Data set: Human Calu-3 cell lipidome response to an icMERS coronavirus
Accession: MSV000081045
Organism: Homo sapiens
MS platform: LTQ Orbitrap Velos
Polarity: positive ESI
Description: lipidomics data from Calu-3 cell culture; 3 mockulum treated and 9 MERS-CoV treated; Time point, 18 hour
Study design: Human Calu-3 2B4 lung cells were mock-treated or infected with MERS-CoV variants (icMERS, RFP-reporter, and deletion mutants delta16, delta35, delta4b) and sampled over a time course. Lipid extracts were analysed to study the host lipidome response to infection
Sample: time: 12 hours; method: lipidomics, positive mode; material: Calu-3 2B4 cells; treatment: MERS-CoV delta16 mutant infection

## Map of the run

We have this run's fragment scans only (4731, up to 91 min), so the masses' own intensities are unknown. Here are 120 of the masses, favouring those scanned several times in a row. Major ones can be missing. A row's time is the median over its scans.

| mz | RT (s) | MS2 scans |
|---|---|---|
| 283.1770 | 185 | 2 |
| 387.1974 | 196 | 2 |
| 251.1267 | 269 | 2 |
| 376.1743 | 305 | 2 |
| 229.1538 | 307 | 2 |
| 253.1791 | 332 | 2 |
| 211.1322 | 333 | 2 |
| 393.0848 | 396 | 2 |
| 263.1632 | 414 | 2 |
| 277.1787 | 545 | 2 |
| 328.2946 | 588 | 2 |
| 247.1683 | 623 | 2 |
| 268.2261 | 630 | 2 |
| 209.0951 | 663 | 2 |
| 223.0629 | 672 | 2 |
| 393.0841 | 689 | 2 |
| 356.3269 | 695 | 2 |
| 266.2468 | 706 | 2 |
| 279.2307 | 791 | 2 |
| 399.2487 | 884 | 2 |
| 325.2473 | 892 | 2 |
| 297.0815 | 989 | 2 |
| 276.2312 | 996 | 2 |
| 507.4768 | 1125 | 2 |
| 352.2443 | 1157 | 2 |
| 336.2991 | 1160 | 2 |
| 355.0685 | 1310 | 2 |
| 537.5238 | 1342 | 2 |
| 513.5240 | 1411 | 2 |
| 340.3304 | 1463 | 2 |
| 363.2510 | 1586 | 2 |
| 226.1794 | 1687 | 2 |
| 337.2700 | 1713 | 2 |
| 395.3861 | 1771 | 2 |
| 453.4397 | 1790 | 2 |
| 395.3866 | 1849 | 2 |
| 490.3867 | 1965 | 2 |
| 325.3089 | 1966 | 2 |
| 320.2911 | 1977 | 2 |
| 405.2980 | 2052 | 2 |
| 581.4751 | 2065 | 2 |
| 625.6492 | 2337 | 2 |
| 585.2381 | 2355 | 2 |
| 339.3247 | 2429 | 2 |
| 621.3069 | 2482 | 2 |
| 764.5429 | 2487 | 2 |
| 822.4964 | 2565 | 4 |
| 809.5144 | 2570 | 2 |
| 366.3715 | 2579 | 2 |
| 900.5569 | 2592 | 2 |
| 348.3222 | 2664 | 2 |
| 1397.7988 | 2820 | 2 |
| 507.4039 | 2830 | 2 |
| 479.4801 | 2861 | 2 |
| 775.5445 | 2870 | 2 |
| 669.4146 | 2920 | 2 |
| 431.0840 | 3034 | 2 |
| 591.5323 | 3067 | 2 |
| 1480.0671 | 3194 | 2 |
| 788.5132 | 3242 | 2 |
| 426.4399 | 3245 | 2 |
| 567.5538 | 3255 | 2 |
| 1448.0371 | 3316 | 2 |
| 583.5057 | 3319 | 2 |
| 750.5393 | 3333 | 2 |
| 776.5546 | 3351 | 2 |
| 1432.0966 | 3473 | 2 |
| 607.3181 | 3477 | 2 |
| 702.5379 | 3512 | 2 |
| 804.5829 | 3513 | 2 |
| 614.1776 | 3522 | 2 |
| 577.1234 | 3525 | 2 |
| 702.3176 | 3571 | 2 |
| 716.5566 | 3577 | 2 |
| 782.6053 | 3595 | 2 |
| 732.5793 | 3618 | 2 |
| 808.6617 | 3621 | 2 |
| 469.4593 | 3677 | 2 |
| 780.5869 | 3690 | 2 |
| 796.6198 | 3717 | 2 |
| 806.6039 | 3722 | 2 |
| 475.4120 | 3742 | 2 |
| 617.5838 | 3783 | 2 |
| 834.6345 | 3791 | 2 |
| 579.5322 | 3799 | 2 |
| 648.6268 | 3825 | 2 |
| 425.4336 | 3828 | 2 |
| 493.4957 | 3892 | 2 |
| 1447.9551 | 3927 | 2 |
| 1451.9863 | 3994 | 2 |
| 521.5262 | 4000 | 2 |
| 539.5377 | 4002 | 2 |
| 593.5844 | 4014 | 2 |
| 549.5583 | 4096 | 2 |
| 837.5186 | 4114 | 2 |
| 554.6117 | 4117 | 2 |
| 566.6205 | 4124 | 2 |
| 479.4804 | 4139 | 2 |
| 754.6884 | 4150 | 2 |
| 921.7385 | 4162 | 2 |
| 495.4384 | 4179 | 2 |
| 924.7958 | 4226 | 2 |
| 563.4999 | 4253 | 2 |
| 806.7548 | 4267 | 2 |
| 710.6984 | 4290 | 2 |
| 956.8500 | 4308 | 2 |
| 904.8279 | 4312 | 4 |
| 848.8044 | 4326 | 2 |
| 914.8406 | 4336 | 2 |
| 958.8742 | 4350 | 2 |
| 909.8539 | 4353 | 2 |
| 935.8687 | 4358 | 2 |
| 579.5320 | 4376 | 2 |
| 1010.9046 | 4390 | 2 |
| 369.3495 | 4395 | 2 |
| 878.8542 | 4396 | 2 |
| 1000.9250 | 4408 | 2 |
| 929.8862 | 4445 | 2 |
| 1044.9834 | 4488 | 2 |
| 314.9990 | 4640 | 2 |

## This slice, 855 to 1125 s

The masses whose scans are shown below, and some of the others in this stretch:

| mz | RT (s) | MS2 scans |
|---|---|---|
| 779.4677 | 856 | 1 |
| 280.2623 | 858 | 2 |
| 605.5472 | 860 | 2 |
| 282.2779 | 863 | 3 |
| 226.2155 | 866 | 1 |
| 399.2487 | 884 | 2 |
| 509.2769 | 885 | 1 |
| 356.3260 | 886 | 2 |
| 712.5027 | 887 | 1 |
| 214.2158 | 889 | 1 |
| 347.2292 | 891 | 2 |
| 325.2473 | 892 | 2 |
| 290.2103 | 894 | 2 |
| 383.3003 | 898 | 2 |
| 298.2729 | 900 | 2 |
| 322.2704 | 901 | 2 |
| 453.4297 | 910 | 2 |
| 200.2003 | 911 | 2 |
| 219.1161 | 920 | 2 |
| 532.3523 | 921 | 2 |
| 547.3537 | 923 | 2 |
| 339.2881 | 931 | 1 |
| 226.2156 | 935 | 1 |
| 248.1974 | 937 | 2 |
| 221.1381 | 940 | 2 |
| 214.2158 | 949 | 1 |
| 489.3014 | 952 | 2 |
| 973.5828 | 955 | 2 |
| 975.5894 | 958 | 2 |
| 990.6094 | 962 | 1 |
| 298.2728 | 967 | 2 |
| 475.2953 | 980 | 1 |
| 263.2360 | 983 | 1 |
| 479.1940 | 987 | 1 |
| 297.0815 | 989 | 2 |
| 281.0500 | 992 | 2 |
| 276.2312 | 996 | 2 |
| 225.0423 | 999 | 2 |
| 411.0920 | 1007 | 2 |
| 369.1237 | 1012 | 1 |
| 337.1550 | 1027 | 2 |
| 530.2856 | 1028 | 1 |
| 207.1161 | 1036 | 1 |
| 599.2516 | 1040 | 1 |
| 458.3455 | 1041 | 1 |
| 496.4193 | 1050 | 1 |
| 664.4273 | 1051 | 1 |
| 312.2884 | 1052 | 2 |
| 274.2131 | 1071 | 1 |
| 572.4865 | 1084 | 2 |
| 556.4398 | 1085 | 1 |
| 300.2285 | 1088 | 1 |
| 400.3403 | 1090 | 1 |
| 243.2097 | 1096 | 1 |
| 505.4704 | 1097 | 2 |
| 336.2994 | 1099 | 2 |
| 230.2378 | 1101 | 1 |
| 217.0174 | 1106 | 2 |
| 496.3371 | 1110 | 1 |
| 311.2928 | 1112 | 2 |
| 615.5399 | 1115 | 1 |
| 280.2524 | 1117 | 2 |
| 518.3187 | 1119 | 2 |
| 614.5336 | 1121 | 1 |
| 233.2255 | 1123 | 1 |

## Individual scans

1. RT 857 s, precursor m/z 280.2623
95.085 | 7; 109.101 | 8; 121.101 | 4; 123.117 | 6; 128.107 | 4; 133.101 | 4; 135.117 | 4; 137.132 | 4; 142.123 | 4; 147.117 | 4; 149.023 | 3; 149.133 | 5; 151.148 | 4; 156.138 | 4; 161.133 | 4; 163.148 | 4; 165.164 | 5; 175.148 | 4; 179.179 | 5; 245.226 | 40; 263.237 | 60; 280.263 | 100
The ion is C18H34NO+. Estimated probability 1.00. Likely class: Fatty Acyls.
Peak formulas, by exact mass:
95.085 = C7H11+
109.101 = C8H13+
121.101 = C9H13+
123.117 = C9H15+
128.107 = C7H14NO+
133.101 = C10H13+
135.117 = C10H15+
137.132 = C10H17+
142.123 = C8H16NO+
147.117 = C11H15+
149.133 = C11H17+
151.148 = C11H19+
156.138 = C9H18NO+
163.148 = C12H19+
165.164 = C12H21+
179.179 = C13H23+
245.226 = C18H29+
263.237 = C18H31O+
280.263 = C18H34NO+ precursor

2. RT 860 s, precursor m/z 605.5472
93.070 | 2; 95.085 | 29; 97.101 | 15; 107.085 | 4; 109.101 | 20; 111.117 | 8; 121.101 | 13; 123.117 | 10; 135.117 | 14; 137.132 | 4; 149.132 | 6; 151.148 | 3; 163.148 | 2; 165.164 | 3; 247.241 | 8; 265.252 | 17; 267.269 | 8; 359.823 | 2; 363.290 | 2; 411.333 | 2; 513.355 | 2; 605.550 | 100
Likely formula C39H74O5 ([M+H-H2O]+, ion C39H73O4+). Estimated probability 0.94. Likely class: Glycerolipids.
Peak formulas, by exact mass:
93.070 = C7H9+
95.085 = C7H11+
97.101 = C7H13+
107.085 = C8H11+
109.101 = C8H13+
111.117 = C8H15+
121.101 = C9H13+
123.117 = C9H15+
135.117 = C10H15+
137.132 = C10H17+
149.132 = C11H17+
151.148 = C11H19+
163.148 = C12H19+
165.164 = C12H21+
247.241 = C18H31+
265.252 = C18H33O+
267.269 = C18H35O+
363.290 = C23H39O3+
605.550 = C39H73O4+ precursor

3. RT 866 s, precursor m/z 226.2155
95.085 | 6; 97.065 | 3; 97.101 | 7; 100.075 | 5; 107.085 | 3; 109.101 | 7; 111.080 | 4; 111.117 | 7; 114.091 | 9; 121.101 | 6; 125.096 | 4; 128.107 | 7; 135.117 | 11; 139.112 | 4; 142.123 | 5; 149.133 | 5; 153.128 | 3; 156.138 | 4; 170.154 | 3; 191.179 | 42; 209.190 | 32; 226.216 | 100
The ion is C14H28NO+. Estimated probability 0.92. Likely class: Fatty Acyls.
Peak formulas, by exact mass:
95.085 = C7H11+
97.065 = C6H9O+
97.101 = C7H13+
100.075 = C5H10NO+
107.085 = C8H11+
109.101 = C8H13+
111.080 = C7H11O+
111.117 = C8H15+
114.091 = C6H12NO+
121.101 = C9H13+
125.096 = C8H13O+
128.107 = C7H14NO+
139.112 = C9H15O+
142.123 = C8H16NO+
149.133 = C11H17+
153.128 = C10H17O+
156.138 = C9H18NO+
170.154 = C10H20NO+
191.179 = C14H23+
209.190 = C14H25O+
226.216 = C14H28NO+ precursor

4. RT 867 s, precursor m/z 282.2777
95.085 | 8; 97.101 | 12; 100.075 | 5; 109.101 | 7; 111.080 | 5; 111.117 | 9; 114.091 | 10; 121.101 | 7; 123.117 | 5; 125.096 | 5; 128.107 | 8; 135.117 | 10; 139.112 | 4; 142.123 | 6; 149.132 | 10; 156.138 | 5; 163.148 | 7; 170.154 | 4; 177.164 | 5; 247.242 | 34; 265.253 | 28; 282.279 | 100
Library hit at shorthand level: FA 18:1 amide | C18H35NO | [M+H]+. Double-bond position and branching are not determined. (fatty acid amide).
Peak formulas, by exact mass:
95.085 = C7H11+
97.101 = C7H13+
100.075 = C5H10NO+
109.101 = C8H13+
111.080 = C7H11O+
111.117 = C8H15+
114.091 = C6H12NO+
121.101 = C9H13+
123.117 = C9H15+
125.096 = C8H13O+
128.107 = C7H14NO+
135.117 = C10H15+
139.112 = C9H15O+
142.123 = C8H16NO+
149.132 = C11H17+
156.138 = C9H18NO+
170.154 = C10H20NO+
247.242 = C18H31+
265.253 = C18H33O+
282.279 = C18H36NO+ precursor

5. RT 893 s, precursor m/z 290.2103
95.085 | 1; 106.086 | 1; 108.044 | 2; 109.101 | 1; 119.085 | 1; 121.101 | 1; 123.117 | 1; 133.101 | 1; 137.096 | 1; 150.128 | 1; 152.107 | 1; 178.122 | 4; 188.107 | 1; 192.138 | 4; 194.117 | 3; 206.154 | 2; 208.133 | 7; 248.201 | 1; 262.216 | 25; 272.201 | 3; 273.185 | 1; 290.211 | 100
The ion is C18H28NO2+. Estimated probability 0.96.
Peak formulas, by exact mass:
95.085 = C7H11+
108.044 = C6H6NO+
109.101 = C8H13+
119.085 = C9H11+
178.122 = C11H16NO+
192.138 = C12H18NO+
194.117 = C11H16NO2+
206.154 = C13H20NO+
208.133 = C12H18NO2+
248.201 = C16H26NO+
262.216 = C17H28NO+
272.201 = C18H26NO+
273.185 = C18H25O2+
290.211 = C18H28NO2+ precursor

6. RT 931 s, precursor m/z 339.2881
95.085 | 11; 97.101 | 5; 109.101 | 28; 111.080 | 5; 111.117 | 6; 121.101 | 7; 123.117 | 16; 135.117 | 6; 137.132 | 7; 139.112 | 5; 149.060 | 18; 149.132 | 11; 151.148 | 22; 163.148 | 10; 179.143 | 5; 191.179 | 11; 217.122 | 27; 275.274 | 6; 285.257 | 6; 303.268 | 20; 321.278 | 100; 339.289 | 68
The ion is C21H39O3+. Estimated probability 0.99.
Peak formulas, by exact mass:
95.085 = C7H11+
97.101 = C7H13+
109.101 = C8H13+
111.080 = C7H11O+
111.117 = C8H15+
121.101 = C9H13+
123.117 = C9H15+
135.117 = C10H15+
137.132 = C10H17+
139.112 = C9H15O+
149.132 = C11H17+
151.148 = C11H19+
163.148 = C12H19+
179.143 = C12H19O+
191.179 = C14H23+
275.274 = C20H35+
285.257 = C21H33+
303.268 = C21H35O+
321.278 = C21H37O2+
339.289 = C21H39O3+ precursor

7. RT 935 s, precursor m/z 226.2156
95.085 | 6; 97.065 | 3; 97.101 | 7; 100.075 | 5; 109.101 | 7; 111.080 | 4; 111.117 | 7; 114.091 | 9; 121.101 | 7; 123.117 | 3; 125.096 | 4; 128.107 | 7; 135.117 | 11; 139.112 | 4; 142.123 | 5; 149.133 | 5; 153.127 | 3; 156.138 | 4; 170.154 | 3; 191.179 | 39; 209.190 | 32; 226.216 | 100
The ion is C14H28NO+. Estimated probability 0.92. Likely class: Fatty Acyls.
Peak formulas, by exact mass:
95.085 = C7H11+
97.065 = C6H9O+
97.101 = C7H13+
100.075 = C5H10NO+
109.101 = C8H13+
111.080 = C7H11O+
111.117 = C8H15+
114.091 = C6H12NO+
121.101 = C9H13+
123.117 = C9H15+
125.096 = C8H13O+
128.107 = C7H14NO+
139.112 = C9H15O+
142.123 = C8H16NO+
149.133 = C11H17+
153.127 = C10H17O+
156.138 = C9H18NO+
170.154 = C10H20NO+
191.179 = C14H23+
209.190 = C14H25O+
226.216 = C14H28NO+ precursor

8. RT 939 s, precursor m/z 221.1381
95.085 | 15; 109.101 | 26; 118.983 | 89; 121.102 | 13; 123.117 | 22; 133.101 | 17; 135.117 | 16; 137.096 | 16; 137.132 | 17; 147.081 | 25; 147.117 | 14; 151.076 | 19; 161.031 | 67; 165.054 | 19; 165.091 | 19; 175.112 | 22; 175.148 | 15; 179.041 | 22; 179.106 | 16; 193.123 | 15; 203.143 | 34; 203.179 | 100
By mass alone: 147.117 C11H15+, 121.102 C9H13+.

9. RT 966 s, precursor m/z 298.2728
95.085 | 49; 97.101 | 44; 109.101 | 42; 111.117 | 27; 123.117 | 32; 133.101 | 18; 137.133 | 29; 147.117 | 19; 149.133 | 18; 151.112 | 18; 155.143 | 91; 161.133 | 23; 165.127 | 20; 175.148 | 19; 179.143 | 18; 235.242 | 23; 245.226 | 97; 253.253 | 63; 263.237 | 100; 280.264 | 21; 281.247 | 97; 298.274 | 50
The ion is C18H36NO2+. Estimated probability 0.98.
Candidates for C18H35NO2 [M+H]+, with the chance of each:
10-oxooctadecanamide, CCCCCCCCC(=O)CCCCCCCCC(N)=O: 0.42
8-(3-octyloxiran-2-yl)octanamide, CCCCCCCCC1OC1CCCCCCCC(N)=O: 0.08
none of these: 0.50
Peak formulas, by exact mass:
95.085 = C7H11+
97.101 = C7H13+
109.101 = C8H13+
111.117 = C8H15+
123.117 = C9H15+
133.101 = C10H13+
137.133 = C10H17+
147.117 = C11H15+
149.133 = C11H17+
151.112 = C10H15O+
155.143 = C10H19O+
161.133 = C12H17+
235.242 = C17H31+
245.226 = C18H29+
253.253 = C17H33O+
263.237 = C18H31O+
280.264 = C18H34NO+
281.247 = C18H33O2+
298.274 = C18H36NO2+ precursor

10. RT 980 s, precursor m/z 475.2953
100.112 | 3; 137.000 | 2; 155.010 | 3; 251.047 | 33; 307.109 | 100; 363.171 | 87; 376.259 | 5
Likely formula C28H43O4P ([M+H]+, ion C28H44O4P+). Estimated probability 0.98. Likely class: Organic phosphoric acids and derivatives.
Candidates for C28H43O4P [M+H]+, with the chance of each:
bis(2,4-ditert-butylphenyl) hydrogen phosphate, CC(C)(C)c1ccc(OP(=O)(O)Oc2ccc(C(C)(C)C)cc2C(C)(C)C)c(C(C)(C)C)c1: 0.35
none of these: 0.65
Peak formulas, by exact mass:
251.047 = C12H12O4P+
307.109 = C16H20O4P+
363.171 = C20H28O4P+

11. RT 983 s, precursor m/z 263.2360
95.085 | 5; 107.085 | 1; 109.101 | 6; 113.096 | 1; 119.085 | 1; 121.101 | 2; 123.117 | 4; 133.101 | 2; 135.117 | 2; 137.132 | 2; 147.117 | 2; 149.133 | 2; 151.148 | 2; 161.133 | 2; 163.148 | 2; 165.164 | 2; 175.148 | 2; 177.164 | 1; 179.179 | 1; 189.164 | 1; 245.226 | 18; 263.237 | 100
The ion is C18H31O+. Estimated probability 1.00. Likely class: Fatty Acyls.
Peak formulas, by exact mass:
95.085 = C7H11+
107.085 = C8H11+
109.101 = C8H13+
113.096 = C7H13O+
119.085 = C9H11+
121.101 = C9H13+
123.117 = C9H15+
133.101 = C10H13+
135.117 = C10H15+
137.132 = C10H17+
147.117 = C11H15+
149.133 = C11H17+
151.148 = C11H19+
161.133 = C12H17+
163.148 = C12H19+
165.164 = C12H21+
175.148 = C13H19+
177.164 = C13H21+
179.179 = C13H23+
189.164 = C14H21+
245.226 = C18H29+
263.237 = C18H31O+ precursor

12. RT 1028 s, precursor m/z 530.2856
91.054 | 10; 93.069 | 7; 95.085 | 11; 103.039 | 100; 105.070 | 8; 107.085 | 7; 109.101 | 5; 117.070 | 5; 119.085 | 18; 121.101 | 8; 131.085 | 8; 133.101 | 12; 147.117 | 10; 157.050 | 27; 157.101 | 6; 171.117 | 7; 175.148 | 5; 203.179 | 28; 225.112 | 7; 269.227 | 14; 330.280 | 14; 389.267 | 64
Likely formula C26H44NO8P ([M+H]+, ion C26H45NO8P+). Estimated probability 0.98. Likely class: Glycerophospholipids.
Candidates for C26H44NO8P [M+H]+, with the chance of each:
CCCCCC=CCC=CCC=CCC=CCCCC(=O)OCC(COP(=O)(O)OCCN)OC=O (in silico): 0.07
CCCCCC=CCC=CCC=CCC=CCCCC(=O)OC(COC=O)COP(=O)(O)OCCN (in silico): 0.06
none of these: 0.87
Peak formulas, by exact mass:
91.054 = C7H7+
93.069 = C7H9+
95.085 = C7H11+
103.039 = C4H7O3+
105.070 = C8H9+
107.085 = C8H11+
109.101 = C8H13+
117.070 = C9H9+
119.085 = C9H11+
121.101 = C9H13+
131.085 = C10H11+
133.101 = C10H13+
147.117 = C11H15+
157.050 = C7H9O4+
157.101 = C12H13+
171.117 = C13H15+
175.148 = C13H19+
203.179 = C15H23+
225.112 = C12H17O4+
269.227 = C20H29+
330.280 = C22H36NO+
389.267 = C24H37O4+

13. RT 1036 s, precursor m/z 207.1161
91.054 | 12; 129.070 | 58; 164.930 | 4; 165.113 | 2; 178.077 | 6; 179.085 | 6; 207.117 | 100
The ion is C16H15+. Estimated probability 1.00.
Peak formulas, by exact mass:
91.054 = C7H7+
129.070 = C10H9+
179.085 = C14H11+
207.117 = C16H15+ precursor

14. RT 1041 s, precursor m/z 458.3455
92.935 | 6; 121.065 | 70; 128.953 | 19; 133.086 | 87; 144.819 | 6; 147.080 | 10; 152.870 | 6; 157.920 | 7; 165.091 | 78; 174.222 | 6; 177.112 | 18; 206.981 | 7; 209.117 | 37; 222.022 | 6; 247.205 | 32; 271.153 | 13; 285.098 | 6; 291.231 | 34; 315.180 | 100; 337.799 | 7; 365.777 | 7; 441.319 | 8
Likely formula C25H44O6 ([M+NH4]+, ion C25H48NO6+). Estimated probability 0.98. Likely class: Benzene and substituted derivatives.
Candidates for C25H44O6 [M+NH4]+, with the chance of each:
CCCCCCC(C)(C)c1ccc(OCCOCCOCCOCCOCCO)cc1: 0.43
CCCCCCCCCc1ccc(OCCOCCOCCOCCOCCO)cc1: 0.11
CCCCCC(C)(CC)c1ccc(OCCOCCOCCOCCOCCO)cc1: 0.04
CCC(C)CCC(CC)c1ccc(OCCOCCOCCOCCOCCO)cc1: 0.04
none of these: 0.38
Peak formulas, by exact mass:
121.065 = C8H9O+
147.080 = C10H11O+
165.091 = C10H13O2+
209.117 = C12H17O3+
247.205 = C17H27O+
271.153 = C14H23O5+
315.180 = C16H27O6+

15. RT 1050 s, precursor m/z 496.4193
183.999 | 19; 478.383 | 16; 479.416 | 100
Ion formula probably C26H58NO7+. A better scan would help confirm this.

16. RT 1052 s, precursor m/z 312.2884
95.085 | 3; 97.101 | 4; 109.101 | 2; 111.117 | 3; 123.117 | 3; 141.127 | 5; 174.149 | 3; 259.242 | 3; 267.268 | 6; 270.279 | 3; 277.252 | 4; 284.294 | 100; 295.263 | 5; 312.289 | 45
The ion is C19H38NO2+. Estimated probability 0.99.
Peak formulas, by exact mass:
141.127 = C9H17O+
267.268 = C18H35O+
284.294 = C18H38NO+
295.263 = C19H35O2+
312.289 = C19H38NO2+ precursor

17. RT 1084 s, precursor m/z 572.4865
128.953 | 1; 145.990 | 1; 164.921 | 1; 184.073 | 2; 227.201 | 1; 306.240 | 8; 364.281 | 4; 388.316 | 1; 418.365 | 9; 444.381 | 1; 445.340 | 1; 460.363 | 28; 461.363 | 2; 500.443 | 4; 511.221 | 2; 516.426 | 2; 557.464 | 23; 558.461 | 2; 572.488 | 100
Ion formula probably C33H66NO6+. A better scan would help confirm this. Estimated probability 0.77.
Peak formulas, by exact mass:
460.363 = C25H50NO6+
516.426 = C29H58NO6+
572.488 = C33H66NO6+ precursor

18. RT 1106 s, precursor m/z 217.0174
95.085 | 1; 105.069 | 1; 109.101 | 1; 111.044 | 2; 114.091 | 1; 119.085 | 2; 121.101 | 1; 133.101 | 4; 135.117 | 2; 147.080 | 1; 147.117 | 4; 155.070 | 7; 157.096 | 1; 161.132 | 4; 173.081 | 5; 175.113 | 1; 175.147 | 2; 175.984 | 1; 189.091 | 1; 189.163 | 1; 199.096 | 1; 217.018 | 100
Not annotated.

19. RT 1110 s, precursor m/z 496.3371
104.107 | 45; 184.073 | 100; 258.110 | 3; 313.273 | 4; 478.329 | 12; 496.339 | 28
[M+H]+ of LPC 16:0, C24H50NO7P (rule-based lipid annotation). The spectrum gives chain length, not branching or attachment site.
Peak formulas, by exact mass:
104.107 = C5H14NO+
184.073 = C5H15NO4P+
478.329 = C24H49NO6P+
496.339 = C24H51NO7P+ precursor

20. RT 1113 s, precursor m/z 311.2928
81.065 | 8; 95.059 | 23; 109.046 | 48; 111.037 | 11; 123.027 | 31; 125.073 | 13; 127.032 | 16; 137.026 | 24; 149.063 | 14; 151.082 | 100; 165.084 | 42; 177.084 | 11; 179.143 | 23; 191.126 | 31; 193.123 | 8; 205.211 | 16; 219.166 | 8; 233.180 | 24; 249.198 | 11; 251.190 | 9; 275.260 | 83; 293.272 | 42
Ion formula probably C20H39O2+. Much of the strong signal is not assigned to this ion.

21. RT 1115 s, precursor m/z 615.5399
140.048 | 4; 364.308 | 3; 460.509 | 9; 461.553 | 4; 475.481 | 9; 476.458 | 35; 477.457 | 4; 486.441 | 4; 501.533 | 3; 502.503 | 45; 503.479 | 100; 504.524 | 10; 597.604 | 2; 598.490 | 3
Likely inorganic or metal-containing ion. A better scan would help confirm this. Estimated probability 0.78.

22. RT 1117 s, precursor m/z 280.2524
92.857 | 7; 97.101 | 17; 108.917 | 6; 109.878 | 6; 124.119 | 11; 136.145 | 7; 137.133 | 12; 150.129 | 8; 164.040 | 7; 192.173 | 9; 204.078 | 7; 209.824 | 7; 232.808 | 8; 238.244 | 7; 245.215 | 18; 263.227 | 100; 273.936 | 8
Mass differences fit NH3 to 263.227, H2O + NH3 to 245.215.

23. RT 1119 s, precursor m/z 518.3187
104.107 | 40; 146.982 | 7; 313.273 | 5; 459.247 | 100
Likely the lipid LPC 16:0 (C24H50NO7P, [M+Na]+). Estimated probability 0.73.
Peak formulas, by exact mass:
104.107 = C5H14NO+
146.982 = C2H5NaO4P+
313.273 = C19H37O3+
459.247 = C21H41NaO7P+

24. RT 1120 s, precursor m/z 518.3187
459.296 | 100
The ion is C24H50NNaO7P+. A better scan would help confirm this. Much of the strong signal is not assigned to this ion.

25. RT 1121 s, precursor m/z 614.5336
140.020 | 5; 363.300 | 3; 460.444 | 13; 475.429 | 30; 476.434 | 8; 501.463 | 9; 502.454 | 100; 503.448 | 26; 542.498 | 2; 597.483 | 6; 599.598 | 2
Likely inorganic or metal-containing ion. A better scan would help confirm this. Estimated probability 0.78.

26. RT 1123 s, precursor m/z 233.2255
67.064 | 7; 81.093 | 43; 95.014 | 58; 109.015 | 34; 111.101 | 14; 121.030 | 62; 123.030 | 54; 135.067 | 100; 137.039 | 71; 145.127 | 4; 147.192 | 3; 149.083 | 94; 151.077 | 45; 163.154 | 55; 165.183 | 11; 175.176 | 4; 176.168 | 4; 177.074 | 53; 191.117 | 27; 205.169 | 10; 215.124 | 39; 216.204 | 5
The ion is C17H29+. A better scan would help confirm this. Much of the strong signal is not assigned to this ion.

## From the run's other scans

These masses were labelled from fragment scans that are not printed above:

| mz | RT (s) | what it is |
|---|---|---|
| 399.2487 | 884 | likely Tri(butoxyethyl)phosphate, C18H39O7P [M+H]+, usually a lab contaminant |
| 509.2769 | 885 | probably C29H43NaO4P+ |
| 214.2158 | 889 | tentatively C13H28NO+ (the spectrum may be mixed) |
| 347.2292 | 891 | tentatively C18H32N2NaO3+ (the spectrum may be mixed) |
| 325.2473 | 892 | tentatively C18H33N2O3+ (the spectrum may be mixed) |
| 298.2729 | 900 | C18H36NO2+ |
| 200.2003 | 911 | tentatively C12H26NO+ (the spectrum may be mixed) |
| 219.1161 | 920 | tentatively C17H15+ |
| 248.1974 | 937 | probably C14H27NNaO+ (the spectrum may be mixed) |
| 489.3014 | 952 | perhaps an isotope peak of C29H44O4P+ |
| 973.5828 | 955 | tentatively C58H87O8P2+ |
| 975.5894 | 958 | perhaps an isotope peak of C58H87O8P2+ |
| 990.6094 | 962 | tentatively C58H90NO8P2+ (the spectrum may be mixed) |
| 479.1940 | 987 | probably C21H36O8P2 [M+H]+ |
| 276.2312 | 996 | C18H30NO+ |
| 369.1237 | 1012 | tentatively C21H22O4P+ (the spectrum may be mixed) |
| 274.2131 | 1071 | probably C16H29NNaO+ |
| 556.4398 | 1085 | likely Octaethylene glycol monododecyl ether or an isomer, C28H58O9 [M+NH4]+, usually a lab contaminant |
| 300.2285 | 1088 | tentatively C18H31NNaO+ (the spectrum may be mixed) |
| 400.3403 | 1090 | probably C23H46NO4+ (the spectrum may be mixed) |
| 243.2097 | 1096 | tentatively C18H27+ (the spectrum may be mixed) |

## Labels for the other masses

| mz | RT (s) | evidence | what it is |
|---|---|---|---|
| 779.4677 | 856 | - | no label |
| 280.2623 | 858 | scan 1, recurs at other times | C18H34NO+ (perhaps background, or a peak's tail) |
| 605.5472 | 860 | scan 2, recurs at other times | probably C39H74O5 [M+H-H2O]+ (perhaps background, or a peak's tail) |
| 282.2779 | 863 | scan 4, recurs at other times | putatively FA 18:1 amide, C18H35NO [M+H]+, usually a lab contaminant (perhaps background, or a peak's tail) |
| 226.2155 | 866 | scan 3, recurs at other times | C14H28NO+ (perhaps background, or a peak's tail) |
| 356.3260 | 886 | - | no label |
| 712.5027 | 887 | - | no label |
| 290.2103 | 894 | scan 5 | C18H28NO2+ |
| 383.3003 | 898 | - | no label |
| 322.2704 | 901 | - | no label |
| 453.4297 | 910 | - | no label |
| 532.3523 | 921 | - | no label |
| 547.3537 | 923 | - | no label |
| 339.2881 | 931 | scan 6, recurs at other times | C21H39O3+ (perhaps background, or a peak's tail) |
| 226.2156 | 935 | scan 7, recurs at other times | C14H28NO+ (perhaps background, or a peak's tail) |
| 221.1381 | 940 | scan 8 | no label |
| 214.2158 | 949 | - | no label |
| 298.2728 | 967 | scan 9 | C18H36NO2+ |
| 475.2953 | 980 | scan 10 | probably C28H43O4P [M+H]+ |
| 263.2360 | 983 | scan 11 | C18H31O+ |
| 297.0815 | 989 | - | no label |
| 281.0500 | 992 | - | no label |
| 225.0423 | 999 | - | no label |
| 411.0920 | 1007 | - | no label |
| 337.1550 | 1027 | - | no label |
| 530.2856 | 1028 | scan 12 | probably C26H44NO8P [M+H]+ |
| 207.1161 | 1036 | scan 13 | C16H15+ |
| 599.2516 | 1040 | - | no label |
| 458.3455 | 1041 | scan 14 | probably C25H44O6 [M+NH4]+ |
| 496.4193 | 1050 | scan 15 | tentatively C26H58NO7+ |
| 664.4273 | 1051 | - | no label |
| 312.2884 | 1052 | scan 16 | C19H38NO2+ |
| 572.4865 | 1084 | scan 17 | tentatively C33H66NO6+ |
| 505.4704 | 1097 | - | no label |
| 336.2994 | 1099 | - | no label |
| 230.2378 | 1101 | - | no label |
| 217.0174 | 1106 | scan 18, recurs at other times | no label (perhaps background, or a peak's tail) |
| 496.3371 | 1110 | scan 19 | LPC 16:0, C24H50NO7P [M+H]+ |
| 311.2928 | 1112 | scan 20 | tentatively C20H39O2+ (the spectrum may be mixed) |
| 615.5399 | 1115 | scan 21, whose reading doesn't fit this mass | no label |
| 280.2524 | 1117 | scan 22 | no label |
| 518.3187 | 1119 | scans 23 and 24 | likely LPC 16:0, C24H50NO7P [M+Na]+ |
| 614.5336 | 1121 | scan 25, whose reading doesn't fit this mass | no label |
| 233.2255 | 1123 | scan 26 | probably C17H29+ (the spectrum may be mixed) |